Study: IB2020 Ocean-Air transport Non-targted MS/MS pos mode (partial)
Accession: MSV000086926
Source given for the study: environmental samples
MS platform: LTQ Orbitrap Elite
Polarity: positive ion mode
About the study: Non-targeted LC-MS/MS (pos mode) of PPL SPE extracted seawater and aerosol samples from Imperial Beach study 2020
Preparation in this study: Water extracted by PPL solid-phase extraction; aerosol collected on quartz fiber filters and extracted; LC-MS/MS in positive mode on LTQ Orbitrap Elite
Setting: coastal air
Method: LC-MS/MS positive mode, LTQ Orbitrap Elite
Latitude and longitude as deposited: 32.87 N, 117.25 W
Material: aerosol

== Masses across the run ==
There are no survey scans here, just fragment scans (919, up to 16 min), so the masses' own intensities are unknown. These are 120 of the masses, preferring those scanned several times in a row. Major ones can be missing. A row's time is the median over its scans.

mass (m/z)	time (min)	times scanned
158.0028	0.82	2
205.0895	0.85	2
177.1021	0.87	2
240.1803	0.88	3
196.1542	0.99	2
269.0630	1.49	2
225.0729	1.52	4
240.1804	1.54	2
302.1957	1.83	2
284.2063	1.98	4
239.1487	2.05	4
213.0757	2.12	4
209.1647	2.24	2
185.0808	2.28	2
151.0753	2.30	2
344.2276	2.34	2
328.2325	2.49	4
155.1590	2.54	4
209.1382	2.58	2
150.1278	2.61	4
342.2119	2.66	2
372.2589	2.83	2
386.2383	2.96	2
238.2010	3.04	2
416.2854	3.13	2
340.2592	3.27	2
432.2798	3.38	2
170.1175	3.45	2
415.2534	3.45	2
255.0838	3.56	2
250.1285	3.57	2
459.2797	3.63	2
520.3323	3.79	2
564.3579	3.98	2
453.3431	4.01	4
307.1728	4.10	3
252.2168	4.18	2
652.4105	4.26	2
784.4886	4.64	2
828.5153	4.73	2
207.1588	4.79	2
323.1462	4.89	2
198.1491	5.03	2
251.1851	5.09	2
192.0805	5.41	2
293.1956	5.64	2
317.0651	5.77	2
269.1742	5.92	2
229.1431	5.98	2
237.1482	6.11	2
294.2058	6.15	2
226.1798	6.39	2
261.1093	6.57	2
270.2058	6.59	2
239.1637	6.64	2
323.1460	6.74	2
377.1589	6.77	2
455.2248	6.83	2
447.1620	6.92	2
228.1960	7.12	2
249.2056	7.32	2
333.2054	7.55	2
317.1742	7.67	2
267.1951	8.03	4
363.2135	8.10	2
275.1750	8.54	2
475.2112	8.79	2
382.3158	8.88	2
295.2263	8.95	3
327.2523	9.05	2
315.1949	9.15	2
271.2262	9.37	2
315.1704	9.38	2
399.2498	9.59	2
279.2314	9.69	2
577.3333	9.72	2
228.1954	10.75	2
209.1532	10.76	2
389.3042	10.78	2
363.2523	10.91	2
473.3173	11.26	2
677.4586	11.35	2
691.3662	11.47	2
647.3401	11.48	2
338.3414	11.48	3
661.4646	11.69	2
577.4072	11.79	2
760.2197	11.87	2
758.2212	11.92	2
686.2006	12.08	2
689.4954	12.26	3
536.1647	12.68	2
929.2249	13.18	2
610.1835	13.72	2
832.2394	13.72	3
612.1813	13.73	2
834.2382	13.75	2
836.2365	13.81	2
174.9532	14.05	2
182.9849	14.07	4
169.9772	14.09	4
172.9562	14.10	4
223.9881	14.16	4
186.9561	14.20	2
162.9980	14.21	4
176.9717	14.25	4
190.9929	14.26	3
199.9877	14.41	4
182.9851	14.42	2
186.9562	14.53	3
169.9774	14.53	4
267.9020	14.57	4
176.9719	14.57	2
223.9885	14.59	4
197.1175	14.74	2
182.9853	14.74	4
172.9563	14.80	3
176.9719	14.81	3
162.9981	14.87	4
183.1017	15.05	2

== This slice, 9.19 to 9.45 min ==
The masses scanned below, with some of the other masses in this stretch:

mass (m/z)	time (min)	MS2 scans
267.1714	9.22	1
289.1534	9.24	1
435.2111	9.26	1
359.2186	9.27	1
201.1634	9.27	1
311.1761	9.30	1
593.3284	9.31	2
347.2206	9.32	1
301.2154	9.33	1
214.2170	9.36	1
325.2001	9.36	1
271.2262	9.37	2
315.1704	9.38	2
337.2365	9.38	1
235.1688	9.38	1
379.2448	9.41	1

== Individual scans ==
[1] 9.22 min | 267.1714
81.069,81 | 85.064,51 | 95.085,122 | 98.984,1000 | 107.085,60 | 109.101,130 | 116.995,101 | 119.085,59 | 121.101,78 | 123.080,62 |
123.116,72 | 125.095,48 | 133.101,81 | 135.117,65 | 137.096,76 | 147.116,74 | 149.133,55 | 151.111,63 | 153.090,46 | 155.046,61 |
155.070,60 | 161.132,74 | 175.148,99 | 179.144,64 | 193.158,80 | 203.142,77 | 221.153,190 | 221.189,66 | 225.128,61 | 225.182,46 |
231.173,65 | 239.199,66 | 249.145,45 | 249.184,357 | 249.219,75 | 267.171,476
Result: Tentative composition C12H28O4P+. Estimated probability 0.56.

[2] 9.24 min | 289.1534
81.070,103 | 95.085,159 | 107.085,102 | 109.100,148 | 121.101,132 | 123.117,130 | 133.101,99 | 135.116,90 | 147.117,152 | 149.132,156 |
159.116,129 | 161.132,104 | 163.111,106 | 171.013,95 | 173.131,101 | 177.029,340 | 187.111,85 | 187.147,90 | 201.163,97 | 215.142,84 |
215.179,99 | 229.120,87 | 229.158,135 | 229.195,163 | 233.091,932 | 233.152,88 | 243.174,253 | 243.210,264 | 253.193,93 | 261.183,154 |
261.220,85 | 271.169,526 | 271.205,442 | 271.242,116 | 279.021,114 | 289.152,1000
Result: Neutral losses: C4H8 to 233.091. Likely formula C12H27O4P ([M+Na]+, ion C12H27NaO4P+).

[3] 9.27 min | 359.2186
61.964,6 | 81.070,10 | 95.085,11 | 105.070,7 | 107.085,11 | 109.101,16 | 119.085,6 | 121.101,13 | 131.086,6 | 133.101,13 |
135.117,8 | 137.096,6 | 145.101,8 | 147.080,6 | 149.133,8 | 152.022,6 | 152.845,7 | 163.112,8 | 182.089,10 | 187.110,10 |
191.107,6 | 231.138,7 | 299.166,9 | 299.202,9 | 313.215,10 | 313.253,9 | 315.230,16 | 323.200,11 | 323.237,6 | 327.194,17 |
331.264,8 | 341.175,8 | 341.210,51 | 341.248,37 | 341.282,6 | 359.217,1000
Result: Ion formula C20H32NaO4+; adduct and structure open.

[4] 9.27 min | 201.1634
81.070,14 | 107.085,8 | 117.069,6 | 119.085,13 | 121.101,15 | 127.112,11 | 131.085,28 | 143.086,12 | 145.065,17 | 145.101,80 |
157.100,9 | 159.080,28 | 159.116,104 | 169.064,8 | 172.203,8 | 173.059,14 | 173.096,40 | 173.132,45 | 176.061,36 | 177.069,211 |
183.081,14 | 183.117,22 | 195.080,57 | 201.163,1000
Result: Neutral losses: C2H4 to 173.132, C3H6 to 159.116, C4H8 to 145.101. Ion formula C15H21+; adduct and structure open.

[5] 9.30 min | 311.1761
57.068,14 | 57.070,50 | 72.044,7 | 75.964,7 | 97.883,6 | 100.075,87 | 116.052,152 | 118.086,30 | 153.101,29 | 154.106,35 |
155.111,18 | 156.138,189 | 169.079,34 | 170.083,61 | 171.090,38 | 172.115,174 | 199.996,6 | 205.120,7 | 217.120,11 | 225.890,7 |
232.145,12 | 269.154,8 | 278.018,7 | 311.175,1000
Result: Low-mass fragments fit 156.138 C9H18NO+, 153.101 C8H13N2O+, 118.086 C5H12NO2+, 100.075 C5H10NO+.

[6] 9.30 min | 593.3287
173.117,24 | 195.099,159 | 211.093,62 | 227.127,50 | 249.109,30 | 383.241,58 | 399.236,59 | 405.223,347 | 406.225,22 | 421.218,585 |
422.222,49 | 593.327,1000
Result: Tentative composition C30H50NaO10+.

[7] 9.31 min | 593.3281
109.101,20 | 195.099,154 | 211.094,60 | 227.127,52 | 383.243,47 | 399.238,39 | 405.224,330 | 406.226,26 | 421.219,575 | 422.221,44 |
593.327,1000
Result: Assigned product ions: 421.219 C21H34NaO7+, 405.224 C21H34NaO6+, 211.094 C9H16NaO4+, 195.099 C9H16NaO3+. Tentative composition C30H50NaO10+.

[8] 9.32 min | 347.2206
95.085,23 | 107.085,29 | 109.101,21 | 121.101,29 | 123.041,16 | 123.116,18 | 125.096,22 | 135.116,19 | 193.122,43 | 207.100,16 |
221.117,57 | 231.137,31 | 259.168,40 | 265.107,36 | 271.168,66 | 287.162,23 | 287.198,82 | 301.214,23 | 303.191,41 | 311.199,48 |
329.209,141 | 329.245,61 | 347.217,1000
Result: Neutral losses: 2 H2O to 311.199. Assigned product ions: 271.168 C18H23O2+, 221.117 C13H17O3+, 193.122 C12H17O2+. Ion formula C21H31O4+; adduct and structure open.

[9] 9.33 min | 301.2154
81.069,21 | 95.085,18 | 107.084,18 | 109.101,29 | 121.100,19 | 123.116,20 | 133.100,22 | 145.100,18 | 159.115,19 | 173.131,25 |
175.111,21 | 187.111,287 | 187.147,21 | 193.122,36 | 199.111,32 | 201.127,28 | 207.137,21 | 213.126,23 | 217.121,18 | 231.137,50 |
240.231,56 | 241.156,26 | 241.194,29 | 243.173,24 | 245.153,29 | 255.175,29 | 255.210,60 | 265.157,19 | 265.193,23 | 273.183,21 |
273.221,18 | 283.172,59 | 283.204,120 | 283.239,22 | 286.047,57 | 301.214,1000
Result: Neutral losses: H2O to 283.204, CH2O2 to 255.210, C4H8 to 245.153, C2H4O2 to 241.194. Low-mass fragments fit 133.100 C10H13+, 109.101 C8H13+, 81.069 C6H9+.

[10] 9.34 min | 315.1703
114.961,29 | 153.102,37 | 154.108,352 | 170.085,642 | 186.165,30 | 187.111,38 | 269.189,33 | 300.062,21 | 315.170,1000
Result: Low-mass fragments fit 154.108 C6H12N5+, 153.102 C8H13N2O+.

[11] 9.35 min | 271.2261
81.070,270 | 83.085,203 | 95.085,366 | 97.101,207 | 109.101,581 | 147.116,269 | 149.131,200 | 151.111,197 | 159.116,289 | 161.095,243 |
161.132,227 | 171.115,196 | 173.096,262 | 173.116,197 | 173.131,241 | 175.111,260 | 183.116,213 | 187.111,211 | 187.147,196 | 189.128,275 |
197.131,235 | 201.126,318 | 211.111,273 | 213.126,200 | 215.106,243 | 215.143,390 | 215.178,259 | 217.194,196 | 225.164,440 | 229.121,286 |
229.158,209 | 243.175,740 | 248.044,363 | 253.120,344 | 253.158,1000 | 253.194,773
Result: Neutral losses: 3 H2O to 217.194. Tentative composition C16H31O3+. A better scan would help confirm this.

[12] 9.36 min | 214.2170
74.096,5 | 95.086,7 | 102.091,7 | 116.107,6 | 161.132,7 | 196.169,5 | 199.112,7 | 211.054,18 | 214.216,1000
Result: Ion formula C13H28NO+; adduct and structure open. A better scan would help confirm this.

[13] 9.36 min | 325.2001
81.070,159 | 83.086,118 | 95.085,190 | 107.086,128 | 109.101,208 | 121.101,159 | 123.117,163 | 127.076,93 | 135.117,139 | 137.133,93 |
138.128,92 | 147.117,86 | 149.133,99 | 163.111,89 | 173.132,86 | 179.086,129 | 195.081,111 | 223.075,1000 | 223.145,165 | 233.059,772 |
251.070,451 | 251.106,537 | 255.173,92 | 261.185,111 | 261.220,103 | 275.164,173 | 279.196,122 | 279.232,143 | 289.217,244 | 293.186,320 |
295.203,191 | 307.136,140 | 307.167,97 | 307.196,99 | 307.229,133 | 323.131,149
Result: Neutral losses: CH2O2 to 279.196. Ion formula C18H29O5+; adduct and structure open. A better scan would help confirm this.

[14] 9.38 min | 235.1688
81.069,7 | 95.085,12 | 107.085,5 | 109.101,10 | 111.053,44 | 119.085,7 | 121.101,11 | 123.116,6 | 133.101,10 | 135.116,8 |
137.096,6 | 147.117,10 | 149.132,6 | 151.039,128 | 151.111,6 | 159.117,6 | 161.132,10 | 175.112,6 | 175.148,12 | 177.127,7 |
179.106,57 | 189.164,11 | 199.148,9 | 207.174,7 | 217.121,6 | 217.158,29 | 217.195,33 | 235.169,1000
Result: Neutral losses: H2O to 217.158, C4H8 to 179.106. Assigned product ions: 217.158 C15H21O+, 189.164 C14H21+, 179.106 C11H15O2+, 175.148 C13H19+, 121.101 C9H13+, 95.085 C7H11+. Likely formula C15H22O2 ([M+H]+, ion C15H23O2+).

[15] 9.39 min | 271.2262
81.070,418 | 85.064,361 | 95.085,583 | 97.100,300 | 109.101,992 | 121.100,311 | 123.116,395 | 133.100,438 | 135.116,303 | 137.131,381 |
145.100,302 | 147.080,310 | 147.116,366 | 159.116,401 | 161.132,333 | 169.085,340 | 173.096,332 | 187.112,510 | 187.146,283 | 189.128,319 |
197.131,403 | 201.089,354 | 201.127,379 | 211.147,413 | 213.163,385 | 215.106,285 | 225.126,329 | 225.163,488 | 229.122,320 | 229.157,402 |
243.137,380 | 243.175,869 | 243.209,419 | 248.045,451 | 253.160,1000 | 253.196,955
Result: Tentative composition C16H31O3+. A better scan would help confirm this.

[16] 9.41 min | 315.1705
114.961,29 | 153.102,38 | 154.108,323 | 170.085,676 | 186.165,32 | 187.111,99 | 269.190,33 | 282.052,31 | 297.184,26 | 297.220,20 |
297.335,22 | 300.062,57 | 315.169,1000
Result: Low-mass fragments fit 154.108 C6H12N5+, 153.102 C8H13N2O+.

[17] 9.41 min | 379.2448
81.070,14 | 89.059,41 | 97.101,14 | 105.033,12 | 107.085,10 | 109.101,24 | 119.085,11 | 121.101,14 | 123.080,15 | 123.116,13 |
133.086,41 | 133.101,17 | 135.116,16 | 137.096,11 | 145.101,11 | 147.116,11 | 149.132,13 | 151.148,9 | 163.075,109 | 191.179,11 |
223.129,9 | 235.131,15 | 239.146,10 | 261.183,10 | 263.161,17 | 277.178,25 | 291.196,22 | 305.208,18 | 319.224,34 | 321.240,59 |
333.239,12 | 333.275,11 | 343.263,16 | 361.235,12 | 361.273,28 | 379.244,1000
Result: Neutral losses: H2O to 361.235, CH2O2 to 333.239, C2H4O2 to 319.224. Tentative composition C20H36NaO5+. Estimated probability 0.59.

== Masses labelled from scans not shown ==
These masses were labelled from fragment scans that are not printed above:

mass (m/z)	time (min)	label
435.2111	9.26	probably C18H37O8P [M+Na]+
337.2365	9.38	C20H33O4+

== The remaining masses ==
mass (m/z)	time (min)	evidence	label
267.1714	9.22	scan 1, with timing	probably [M+H]+ of the molecule that gives 289.1534 (C12H27O4P)
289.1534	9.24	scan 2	probably C12H27O4P [M+Na]+
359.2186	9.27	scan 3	probably C20H32NaO4+
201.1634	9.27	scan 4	probably C15H21+
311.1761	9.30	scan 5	unknown
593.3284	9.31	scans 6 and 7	tentatively C30H50NaO10+
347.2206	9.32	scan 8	probably C21H31O4+
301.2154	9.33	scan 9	unknown
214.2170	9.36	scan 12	probably C13H28NO+
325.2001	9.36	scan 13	probably C18H29O5+
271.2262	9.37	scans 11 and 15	tentatively C16H31O3+
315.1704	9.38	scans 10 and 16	unknown
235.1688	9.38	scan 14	probably C15H22O2 [M+H]+
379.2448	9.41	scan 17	tentatively C20H36NaO5+

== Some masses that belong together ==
- At 9.24 min, 2 masses probably come from one molecule, C12H27O4P: 289.1534 [M+Na]+ and 267.1714 [M+H]+.